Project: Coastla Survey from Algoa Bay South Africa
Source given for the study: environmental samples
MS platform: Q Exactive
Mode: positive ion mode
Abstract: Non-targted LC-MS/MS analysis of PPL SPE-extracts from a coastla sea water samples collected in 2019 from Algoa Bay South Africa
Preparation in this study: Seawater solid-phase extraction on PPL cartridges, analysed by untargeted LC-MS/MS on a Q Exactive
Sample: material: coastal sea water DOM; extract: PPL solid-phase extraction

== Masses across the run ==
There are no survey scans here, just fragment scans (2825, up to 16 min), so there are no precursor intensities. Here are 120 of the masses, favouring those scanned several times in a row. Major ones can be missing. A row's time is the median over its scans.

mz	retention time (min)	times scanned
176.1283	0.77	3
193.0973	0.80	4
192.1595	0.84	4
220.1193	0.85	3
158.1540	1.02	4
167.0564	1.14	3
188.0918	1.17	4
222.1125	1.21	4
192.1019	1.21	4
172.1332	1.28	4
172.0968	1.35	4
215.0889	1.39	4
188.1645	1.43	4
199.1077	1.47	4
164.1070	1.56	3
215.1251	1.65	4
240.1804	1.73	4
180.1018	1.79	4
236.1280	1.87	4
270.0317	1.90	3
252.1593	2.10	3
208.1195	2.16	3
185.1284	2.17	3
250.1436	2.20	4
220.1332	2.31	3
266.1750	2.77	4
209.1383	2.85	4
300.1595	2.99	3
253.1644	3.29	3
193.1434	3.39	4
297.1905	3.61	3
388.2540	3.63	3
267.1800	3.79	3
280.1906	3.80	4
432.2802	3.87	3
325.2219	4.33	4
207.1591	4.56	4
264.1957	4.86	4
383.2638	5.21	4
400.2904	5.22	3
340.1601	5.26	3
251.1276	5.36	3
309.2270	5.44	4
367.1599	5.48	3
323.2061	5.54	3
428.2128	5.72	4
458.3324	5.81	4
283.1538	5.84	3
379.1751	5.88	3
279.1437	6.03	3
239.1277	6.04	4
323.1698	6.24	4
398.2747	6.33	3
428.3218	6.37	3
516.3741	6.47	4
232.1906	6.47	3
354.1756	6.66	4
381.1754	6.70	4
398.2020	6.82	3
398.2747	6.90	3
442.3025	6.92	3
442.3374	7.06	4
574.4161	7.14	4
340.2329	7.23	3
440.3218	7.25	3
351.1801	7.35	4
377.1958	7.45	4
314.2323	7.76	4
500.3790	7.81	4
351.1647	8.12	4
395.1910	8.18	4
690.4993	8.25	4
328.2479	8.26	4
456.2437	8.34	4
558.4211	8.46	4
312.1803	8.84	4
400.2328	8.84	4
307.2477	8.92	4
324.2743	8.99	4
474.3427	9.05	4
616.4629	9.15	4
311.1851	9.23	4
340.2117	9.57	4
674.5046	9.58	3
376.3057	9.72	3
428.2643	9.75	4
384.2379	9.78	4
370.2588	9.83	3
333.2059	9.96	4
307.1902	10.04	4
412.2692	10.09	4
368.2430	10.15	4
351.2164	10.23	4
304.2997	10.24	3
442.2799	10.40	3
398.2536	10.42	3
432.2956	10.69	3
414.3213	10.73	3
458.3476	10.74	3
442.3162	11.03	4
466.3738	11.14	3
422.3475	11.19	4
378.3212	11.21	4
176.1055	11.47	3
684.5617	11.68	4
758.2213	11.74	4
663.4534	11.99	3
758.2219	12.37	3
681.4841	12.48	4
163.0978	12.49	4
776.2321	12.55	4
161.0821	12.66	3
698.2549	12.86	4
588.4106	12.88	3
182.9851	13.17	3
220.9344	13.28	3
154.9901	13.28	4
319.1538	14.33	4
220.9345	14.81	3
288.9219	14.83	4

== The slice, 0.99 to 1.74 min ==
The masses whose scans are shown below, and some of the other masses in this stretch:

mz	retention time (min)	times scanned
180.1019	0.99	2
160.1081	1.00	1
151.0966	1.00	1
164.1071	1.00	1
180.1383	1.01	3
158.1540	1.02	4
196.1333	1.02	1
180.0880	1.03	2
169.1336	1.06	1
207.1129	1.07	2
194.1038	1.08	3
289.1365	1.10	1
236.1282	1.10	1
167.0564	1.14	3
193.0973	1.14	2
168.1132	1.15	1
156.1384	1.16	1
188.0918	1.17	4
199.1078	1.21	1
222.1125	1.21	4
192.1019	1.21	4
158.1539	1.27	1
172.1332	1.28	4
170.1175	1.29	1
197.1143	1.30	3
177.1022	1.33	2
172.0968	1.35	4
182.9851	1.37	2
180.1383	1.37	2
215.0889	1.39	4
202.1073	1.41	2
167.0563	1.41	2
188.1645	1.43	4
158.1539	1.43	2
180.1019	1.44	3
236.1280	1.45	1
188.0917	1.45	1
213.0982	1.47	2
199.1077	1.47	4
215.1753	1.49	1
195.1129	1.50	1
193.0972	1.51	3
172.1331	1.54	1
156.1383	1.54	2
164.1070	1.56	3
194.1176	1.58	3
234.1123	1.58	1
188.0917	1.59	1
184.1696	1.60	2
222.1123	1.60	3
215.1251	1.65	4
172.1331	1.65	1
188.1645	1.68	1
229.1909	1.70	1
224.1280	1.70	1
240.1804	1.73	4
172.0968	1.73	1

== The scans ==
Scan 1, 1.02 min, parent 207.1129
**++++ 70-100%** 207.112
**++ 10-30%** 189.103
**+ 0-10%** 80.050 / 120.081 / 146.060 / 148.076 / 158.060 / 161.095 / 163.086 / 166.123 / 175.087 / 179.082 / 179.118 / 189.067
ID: Ion formula C11H15N2O2+; adduct and structure open. Estimated probability 0.99.
Peaks:
- m/z 80.050 C5H6N+
- m/z 120.081 C8H10N+
- m/z 146.060 C9H8NO+
- m/z 148.076 C9H10NO+
- m/z 158.060 C10H8NO+
- m/z 163.086 C9H11N2O+
- m/z 175.087 C10H11N2O+
- m/z 179.082 C9H11N2O2+
- m/z 179.118 C10H15N2O+
- m/z 189.103 C11H13N2O+
- m/z 207.112 C11H15N2O2+ precursor

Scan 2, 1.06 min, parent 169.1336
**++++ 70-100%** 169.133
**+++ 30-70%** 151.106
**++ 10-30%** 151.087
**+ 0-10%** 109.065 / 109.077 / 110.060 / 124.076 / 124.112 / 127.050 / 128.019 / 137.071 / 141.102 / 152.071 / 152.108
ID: Ion formula probably C9H17N2O+. This ion alone may not settle the call.

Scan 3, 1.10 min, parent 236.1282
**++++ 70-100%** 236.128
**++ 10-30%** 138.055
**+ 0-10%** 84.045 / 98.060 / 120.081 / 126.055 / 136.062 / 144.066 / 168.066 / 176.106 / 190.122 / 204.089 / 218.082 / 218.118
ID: Ion formula C13H18NO3+; adduct and structure open. Estimated probability 0.99.
Peaks:
- m/z 84.045 C4H6NO+
- m/z 98.060 C5H8NO+
- m/z 120.081 C8H10N+
- m/z 126.055 C6H8NO2+
- m/z 138.055 C7H8NO2+
- m/z 144.066 C6H10NO3+
- m/z 168.066 C8H10NO3+
- m/z 176.106 C11H14NO+
- m/z 218.118 C13H16NO2+
- m/z 236.128 C13H18NO3+ precursor

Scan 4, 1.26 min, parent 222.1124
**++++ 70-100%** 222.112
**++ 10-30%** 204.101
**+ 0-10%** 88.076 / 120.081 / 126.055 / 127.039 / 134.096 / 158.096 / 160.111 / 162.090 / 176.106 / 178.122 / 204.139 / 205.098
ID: Ion formula C12H16NO3+; adduct and structure open. Estimated probability 0.99.
Peaks:
- m/z 88.076 C4H10NO+
- m/z 120.081 C8H10N+
- m/z 126.055 C6H8NO2+
- m/z 127.039 C6H7O3+
- m/z 134.096 C9H12N+
- m/z 158.096 C11H12N+
- m/z 160.111 C11H14N+
- m/z 204.101 C12H14NO2+
- m/z 222.112 C12H16NO3+ precursor

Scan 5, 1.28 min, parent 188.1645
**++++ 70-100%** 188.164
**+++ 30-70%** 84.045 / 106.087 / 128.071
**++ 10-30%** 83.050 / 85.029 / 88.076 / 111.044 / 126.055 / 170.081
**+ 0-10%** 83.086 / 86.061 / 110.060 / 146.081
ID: C10H22NO2+; most likely C10H21NO2 as [M+H]+. No structure assigned. Estimated probability 0.98.
Peaks:
- m/z 83.050 C5H7O+
- m/z 83.086 C6H11+
- m/z 84.045 C4H6NO+
- m/z 85.029 C4H5O2+
- m/z 86.061 C4H8NO+
- m/z 88.076 C4H10NO+
- m/z 106.087 C4H12NO2+
- m/z 188.164 C10H22NO2+ precursor
Chance of each structure for C10H21NO2 [M+H]+:
- Cyclohexyldiethanolamine, OCCN(CCO)C1CCCCC1 13%
- other 87%

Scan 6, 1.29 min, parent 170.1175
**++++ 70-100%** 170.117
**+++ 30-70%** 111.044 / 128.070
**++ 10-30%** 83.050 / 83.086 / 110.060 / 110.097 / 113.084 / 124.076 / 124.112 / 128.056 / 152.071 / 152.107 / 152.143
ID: C9H16NO2+; most likely C9H15NO2 as [M+H]+. No structure assigned. Estimated probability 0.83.
Peaks:
- m/z 83.050 C5H7O+
- m/z 83.086 C6H11+
- m/z 110.060 C6H8NO+
- m/z 110.097 C7H12N+
- m/z 111.044 C6H7O2+
- m/z 124.076 C7H10NO+
- m/z 124.112 C8H14N+
- m/z 128.070 C6H10NO2+
- m/z 152.107 C9H14NO+
- m/z 170.117 C9H16NO2+ precursor

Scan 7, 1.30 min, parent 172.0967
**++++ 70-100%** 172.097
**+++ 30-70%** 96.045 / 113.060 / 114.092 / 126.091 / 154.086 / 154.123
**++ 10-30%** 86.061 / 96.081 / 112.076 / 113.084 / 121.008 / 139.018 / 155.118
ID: Ion formula C8H14NO3+; adduct and structure open. Estimated probability 0.99.
Peaks:
- m/z 86.061 C4H8NO+
- m/z 96.045 C5H6NO+
- m/z 96.081 C6H10N+
- m/z 112.076 C6H10NO+
- m/z 113.060 C6H9O2+
- m/z 114.092 C6H12NO+
- m/z 126.091 C7H12NO+
- m/z 154.086 C8H12NO2+
- m/z 172.097 C8H14NO3+ precursor

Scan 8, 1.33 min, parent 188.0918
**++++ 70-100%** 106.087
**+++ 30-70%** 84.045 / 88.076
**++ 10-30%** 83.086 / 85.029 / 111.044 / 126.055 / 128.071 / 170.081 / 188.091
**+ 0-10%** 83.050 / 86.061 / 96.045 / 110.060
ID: Ion formula C8H14NO4+; adduct and structure open. Estimated probability 1.00.
Peaks:
- m/z 83.050 C5H7O+
- m/z 83.086 C6H11+
- m/z 84.045 C4H6NO+
- m/z 85.029 C4H5O2+
- m/z 86.061 C4H8NO+
- m/z 88.076 C4H10NO+
- m/z 96.045 C5H6NO+
- m/z 106.087 C4H12NO2+
- m/z 110.060 C6H8NO+
- m/z 111.044 C6H7O2+
- m/z 126.055 C6H8NO2+
- m/z 128.071 C6H10NO2+
- m/z 170.081 C8H12NO3+
- m/z 188.091 C8H14NO4+ precursor
Chance of each structure for C8H15NO5 [M+H-H2O]+:
- 2-(Acetylamino)-2,6-Dideoxy-Alpha-Galactopyranose, CC(=O)NC1C(O)OC(C)C(O)C1O 9%
- 3-acetamido-3,6-dideoxy-glucose, CC(=O)NC1C(O)C(C)OC(O)C1O 5%
- other 86%

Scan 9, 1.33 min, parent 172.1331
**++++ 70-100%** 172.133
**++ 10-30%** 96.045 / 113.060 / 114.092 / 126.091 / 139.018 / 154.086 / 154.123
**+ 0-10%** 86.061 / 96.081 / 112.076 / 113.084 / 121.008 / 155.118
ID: C9H18NO2+; most likely C9H17NO2 as [M+H]+. No structure assigned. Estimated probability 0.82.
Peaks:
- m/z 86.061 C4H8NO+
- m/z 96.081 C6H10N+
- m/z 112.076 C6H10NO+
- m/z 113.060 C6H9O2+
- m/z 114.092 C6H12NO+
- m/z 126.091 C7H12NO+
- m/z 154.123 C9H16NO+
- m/z 172.133 C9H18NO2+ precursor

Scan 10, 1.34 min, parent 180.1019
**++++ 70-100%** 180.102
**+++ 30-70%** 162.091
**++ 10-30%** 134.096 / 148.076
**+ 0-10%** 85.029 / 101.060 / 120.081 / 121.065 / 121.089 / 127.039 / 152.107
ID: C10H14NO2+; most likely C10H13NO2 as [M+H]+. No structure assigned. Estimated probability 0.83.
Peaks:
- m/z 85.029 C4H5O2+
- m/z 101.060 C5H9O2+
- m/z 120.081 C8H10N+
- m/z 121.065 C8H9O+
- m/z 134.096 C9H12N+
- m/z 148.076 C9H10NO+
- m/z 162.091 C10H12NO+
- m/z 180.102 C10H14NO2+ precursor

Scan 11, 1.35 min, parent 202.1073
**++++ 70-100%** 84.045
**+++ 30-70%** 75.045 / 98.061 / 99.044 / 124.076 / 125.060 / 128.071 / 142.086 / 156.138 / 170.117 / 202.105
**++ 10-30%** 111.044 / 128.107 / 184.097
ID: Ion formula C9H16NO4+; adduct and structure open. Estimated probability 1.00.
Peaks:
- m/z 75.045 C3H7O2+
- m/z 84.045 C4H6NO+
- m/z 98.061 C5H8NO+
- m/z 99.044 C5H7O2+
- m/z 111.044 C6H7O2+
- m/z 124.076 C7H10NO+
- m/z 125.060 C7H9O2+
- m/z 128.071 C6H10NO2+
- m/z 128.107 C7H14NO+
- m/z 142.086 C7H12NO2+
- m/z 184.097 C9H14NO3+
- m/z 202.105 C9H16NO4+ precursor

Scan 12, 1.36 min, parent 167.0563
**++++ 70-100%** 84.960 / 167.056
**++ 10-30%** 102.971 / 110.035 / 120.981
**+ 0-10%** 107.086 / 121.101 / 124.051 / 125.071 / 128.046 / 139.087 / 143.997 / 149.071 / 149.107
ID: Ion formula probably C6H7N4O2+.

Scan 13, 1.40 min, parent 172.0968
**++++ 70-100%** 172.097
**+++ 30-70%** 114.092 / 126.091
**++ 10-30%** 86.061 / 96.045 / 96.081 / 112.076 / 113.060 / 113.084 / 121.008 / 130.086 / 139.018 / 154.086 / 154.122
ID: C8H14NO3+; most likely C8H13NO3 as [M+H]+. No structure assigned. Estimated probability 0.83.
Peaks:
- m/z 86.061 C4H8NO+
- m/z 96.045 C5H6NO+
- m/z 96.081 C6H10N+
- m/z 112.076 C6H10NO+
- m/z 113.060 C6H9O2+
- m/z 114.092 C6H12NO+
- m/z 126.091 C7H12NO+
- m/z 130.086 C6H12NO2+
- m/z 154.086 C8H12NO2+
- m/z 172.097 C8H14NO3+ precursor

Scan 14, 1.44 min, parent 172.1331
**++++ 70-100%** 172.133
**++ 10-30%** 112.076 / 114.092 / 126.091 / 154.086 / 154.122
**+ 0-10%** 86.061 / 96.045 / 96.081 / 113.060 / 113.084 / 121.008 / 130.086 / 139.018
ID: C9H18NO2+; most likely C9H17NO2 as [M+H]+. No structure assigned. Estimated probability 0.82.
Peaks:
- m/z 86.061 C4H8NO+
- m/z 96.081 C6H10N+
- m/z 112.076 C6H10NO+
- m/z 113.060 C6H9O2+
- m/z 114.092 C6H12NO+
- m/z 126.091 C7H12NO+
- m/z 130.086 C6H12NO2+
- m/z 154.122 C9H16NO+
- m/z 172.133 C9H18NO2+ precursor

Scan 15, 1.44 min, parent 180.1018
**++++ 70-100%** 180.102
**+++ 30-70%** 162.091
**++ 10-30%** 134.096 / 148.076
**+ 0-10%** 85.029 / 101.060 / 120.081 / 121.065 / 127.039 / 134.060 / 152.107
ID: C10H14NO2+; most likely C10H13NO2 as [M+H]+. No structure assigned. Estimated probability 0.84.
Peaks:
- m/z 85.029 C4H5O2+
- m/z 101.060 C5H9O2+
- m/z 120.081 C8H10N+
- m/z 121.065 C8H9O+
- m/z 134.096 C9H12N+
- m/z 148.076 C9H10NO+
- m/z 152.107 C9H14NO+
- m/z 162.091 C10H12NO+
- m/z 180.102 C10H14NO2+ precursor

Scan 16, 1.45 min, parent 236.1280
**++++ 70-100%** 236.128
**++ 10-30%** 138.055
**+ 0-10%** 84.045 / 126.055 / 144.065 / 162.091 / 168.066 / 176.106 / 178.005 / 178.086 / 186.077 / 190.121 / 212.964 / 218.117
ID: Ion formula C13H18NO3+; adduct and structure open. Estimated probability 0.99.
Peaks:
- m/z 84.045 C4H6NO+
- m/z 126.055 C6H8NO2+
- m/z 138.055 C7H8NO2+
- m/z 144.065 C6H10NO3+
- m/z 162.091 C10H12NO+
- m/z 168.066 C8H10NO3+
- m/z 178.086 C10H12NO2+
- m/z 218.117 C13H16NO2+
- m/z 236.128 C13H18NO3+ precursor

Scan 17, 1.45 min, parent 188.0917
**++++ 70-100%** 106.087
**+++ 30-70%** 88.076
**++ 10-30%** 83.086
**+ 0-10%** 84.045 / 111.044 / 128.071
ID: Ion formula C8H14NO4+; adduct and structure open. Estimated probability 0.94.
Peaks:
- m/z 83.086 C6H11+
- m/z 84.045 C4H6NO+
- m/z 88.076 C4H10NO+
- m/z 106.087 C4H12NO2+
- m/z 111.044 C6H7O2+
- m/z 128.071 C6H10NO2+

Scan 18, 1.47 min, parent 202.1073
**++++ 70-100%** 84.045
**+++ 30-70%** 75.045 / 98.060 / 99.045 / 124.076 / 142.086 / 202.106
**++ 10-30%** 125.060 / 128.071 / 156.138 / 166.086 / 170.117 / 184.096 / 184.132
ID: Ion formula C9H16NO4+; adduct and structure open. Estimated probability 1.00.
Peaks:
- m/z 75.045 C3H7O2+
- m/z 84.045 C4H6NO+
- m/z 98.060 C5H8NO+
- m/z 99.045 C5H7O2+
- m/z 124.076 C7H10NO+
- m/z 125.060 C7H9O2+
- m/z 128.071 C6H10NO2+
- m/z 142.086 C7H12NO2+
- m/z 166.086 C9H12NO2+
- m/z 184.096 C9H14NO3+
- m/z 202.106 C9H16NO4+ precursor

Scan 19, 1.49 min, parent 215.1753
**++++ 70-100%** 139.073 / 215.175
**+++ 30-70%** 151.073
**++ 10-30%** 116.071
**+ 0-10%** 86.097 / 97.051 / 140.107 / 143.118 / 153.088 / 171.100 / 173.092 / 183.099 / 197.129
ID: By mass alone: 143.118 C7H15N2O+, 116.071 C5H10NO2+. No formula scored well. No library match.

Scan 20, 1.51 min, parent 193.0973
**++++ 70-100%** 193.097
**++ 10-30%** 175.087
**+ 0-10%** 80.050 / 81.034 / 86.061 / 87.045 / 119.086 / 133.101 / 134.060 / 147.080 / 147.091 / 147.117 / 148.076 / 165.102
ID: Ion formula C10H13N2O2+; adduct and structure open. Estimated probability 1.00.
Peaks:
- m/z 80.050 C5H6N+
- m/z 81.034 C5H5O+
- m/z 86.061 C4H8NO+
- m/z 87.045 C4H7O2+
- m/z 119.086 C9H11+
- m/z 134.060 C8H8NO+
- m/z 147.091 C9H11N2+
- m/z 148.076 C9H10NO+
- m/z 165.102 C9H13N2O+
- m/z 175.087 C10H11N2O+
- m/z 193.097 C10H13N2O2+ precursor

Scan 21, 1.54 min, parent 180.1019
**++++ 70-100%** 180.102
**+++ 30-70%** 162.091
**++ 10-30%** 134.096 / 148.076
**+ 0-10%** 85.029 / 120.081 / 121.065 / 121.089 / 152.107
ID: C10H14NO2+; most likely C10H13NO2 as [M+H]+. No structure assigned. Estimated probability 0.92.
Peaks:
- m/z 120.081 C8H10N+
- m/z 121.065 C8H9O+
- m/z 134.096 C9H12N+
- m/z 148.076 C9H10NO+
- m/z 152.107 C9H14NO+
- m/z 162.091 C10H12NO+
- m/z 180.102 C10H14NO2+ precursor
Chance of each structure for C10H13NO2 [M+H]+:
- fusaric acid, CCCCc1ccc(C(=O)O)nc1 10%
- 3-(5-ethyl-2-pyridinyl)propanoic acid, CCc1ccc(CCC(=O)O)nc1 4%
- other 86%

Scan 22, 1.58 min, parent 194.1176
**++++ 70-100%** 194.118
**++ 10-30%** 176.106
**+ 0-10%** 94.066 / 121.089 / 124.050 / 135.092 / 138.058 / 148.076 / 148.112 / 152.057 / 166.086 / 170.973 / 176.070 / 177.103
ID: Ion formula C11H16NO2+; adduct and structure open. Estimated probability 0.99.
Peaks:
- m/z 94.066 C6H8N+
- m/z 148.076 C9H10NO+
- m/z 148.112 C10H14N+
- m/z 166.086 C9H12NO2+
- m/z 176.106 C11H14NO+
- m/z 194.118 C11H16NO2+ precursor

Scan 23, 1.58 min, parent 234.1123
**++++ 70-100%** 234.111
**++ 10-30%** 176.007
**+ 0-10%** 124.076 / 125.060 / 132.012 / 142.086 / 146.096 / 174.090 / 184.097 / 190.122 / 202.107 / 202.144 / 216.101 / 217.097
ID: Ion formula probably C13H16NO3+. Estimated probability 0.79.
Peaks:
- m/z 124.076 C7H10NO+
- m/z 125.060 C7H9O2+
- m/z 142.086 C7H12NO2+
- m/z 146.096 C10H12N+
- m/z 184.097 C9H14NO3+
- m/z 190.122 C12H16NO+
- m/z 234.111 C13H16NO3+ precursor

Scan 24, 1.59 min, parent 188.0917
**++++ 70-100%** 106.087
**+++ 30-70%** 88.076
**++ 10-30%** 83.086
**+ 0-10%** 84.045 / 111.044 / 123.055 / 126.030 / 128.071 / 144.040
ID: Ion formula C8H14NO4+; adduct and structure open. Estimated probability 0.94.
Peaks:
- m/z 83.086 C6H11+
- m/z 84.045 C4H6NO+
- m/z 88.076 C4H10NO+
- m/z 106.087 C4H12NO2+
- m/z 128.071 C6H10NO2+

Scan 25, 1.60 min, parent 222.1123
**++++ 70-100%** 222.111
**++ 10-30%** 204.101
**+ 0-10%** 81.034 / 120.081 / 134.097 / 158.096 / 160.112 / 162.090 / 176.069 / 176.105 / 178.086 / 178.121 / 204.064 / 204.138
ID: Ion formula C12H16NO3+; adduct and structure open. Estimated probability 0.99.
Peaks:
- m/z 81.034 C5H5O+
- m/z 120.081 C8H10N+
- m/z 134.097 C9H12N+
- m/z 158.096 C11H12N+
- m/z 160.112 C11H14N+
- m/z 178.086 C10H12NO2+
- m/z 204.101 C12H14NO2+
- m/z 222.111 C12H16NO3+ precursor

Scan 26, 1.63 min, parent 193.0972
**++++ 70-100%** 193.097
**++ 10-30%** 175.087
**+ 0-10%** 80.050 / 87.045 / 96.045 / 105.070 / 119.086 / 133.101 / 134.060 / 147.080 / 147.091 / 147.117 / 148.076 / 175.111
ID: Ion formula probably C10H13N2O2+. Estimated probability 0.72.
Peaks:
- m/z 80.050 C5H6N+
- m/z 87.045 C4H7O2+
- m/z 96.045 C5H6NO+
- m/z 105.070 C8H9+
- m/z 119.086 C9H11+
- m/z 134.060 C8H8NO+
- m/z 147.091 C9H11N2+
- m/z 148.076 C9H10NO+
- m/z 175.087 C10H11N2O+
- m/z 193.097 C10H13N2O2+ precursor

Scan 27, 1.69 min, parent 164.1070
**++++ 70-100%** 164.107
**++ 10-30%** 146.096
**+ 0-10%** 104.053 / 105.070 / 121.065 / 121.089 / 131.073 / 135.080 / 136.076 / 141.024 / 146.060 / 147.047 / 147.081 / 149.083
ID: C10H14NO+; most likely C10H13NO as [M+H]+. No structure assigned. Estimated probability 0.78.
Peaks:
- m/z 105.070 C8H9+
- m/z 121.065 C8H9O+
- m/z 136.076 C8H10NO+
- m/z 146.096 C10H12N+
- m/z 147.081 C10H11O+
- m/z 164.107 C10H14NO+ precursor
Chance of each structure for C10H13NO [M+H]+:
- Methcathinone, CNC(C)C(=O)c1ccccc1 18%
- other 82%

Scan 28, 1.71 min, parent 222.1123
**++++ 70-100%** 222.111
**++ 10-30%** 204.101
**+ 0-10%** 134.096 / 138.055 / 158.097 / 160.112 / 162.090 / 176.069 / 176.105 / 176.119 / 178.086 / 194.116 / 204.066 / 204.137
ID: Ion formula C12H16NO3+; adduct and structure open. Estimated probability 0.98.
Peaks:
- m/z 134.096 C9H12N+
- m/z 138.055 C7H8NO2+
- m/z 158.097 C11H12N+
- m/z 160.112 C11H14N+
- m/z 178.086 C10H12NO2+
- m/z 204.101 C12H14NO2+
- m/z 222.111 C12H16NO3+ precursor

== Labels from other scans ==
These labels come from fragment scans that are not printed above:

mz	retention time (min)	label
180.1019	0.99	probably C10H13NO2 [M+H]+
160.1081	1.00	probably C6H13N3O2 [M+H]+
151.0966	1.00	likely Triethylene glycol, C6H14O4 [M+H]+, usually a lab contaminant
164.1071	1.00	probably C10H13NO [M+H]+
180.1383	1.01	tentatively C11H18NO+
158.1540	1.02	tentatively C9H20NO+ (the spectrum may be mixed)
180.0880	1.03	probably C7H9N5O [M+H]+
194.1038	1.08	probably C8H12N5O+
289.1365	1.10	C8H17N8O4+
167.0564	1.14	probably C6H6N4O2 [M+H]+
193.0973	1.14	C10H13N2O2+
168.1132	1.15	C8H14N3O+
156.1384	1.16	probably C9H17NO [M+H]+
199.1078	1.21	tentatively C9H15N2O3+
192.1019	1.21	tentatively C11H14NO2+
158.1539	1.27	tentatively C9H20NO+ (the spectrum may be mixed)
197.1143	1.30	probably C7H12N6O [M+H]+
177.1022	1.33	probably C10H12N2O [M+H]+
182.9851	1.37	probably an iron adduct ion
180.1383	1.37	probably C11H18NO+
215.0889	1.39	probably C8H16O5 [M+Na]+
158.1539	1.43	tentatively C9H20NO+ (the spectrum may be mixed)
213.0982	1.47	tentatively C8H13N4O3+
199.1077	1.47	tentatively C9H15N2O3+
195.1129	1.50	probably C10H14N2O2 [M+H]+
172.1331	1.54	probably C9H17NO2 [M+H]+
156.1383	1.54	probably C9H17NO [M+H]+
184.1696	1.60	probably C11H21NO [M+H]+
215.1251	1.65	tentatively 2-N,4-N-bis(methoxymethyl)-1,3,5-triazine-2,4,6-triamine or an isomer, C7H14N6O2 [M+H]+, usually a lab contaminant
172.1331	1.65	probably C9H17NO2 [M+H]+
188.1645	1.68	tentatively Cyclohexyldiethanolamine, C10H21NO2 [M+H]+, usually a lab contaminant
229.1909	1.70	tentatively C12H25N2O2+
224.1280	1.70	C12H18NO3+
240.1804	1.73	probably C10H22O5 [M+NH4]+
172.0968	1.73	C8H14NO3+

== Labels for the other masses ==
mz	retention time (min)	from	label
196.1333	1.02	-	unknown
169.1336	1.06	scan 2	tentatively C9H17N2O+
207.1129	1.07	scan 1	C11H15N2O2+
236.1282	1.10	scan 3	C13H18NO3+
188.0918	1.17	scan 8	C8H14NO4+
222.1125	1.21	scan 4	C12H16NO3+
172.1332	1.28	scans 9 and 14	probably C9H17NO2 [M+H]+
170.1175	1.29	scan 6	probably C9H15NO2 [M+H]+
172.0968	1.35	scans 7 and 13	probably C8H13NO3 [M+H]+
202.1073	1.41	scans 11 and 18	C9H16NO4+
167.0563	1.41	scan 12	tentatively C6H7N4O2+
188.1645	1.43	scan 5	probably C10H21NO2 [M+H]+
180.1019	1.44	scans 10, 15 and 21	probably C10H13NO2 [M+H]+
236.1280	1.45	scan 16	C13H18NO3+
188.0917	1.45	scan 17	C8H14NO4+
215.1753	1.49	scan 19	unknown
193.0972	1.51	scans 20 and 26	C10H13N2O2+
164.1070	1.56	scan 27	probably C10H13NO [M+H]+
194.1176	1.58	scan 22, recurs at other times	C11H16NO2+ (perhaps background, or a peak's tail)
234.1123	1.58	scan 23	tentatively C13H16NO3+
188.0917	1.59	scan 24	C8H14NO4+
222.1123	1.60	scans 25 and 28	C12H16NO3+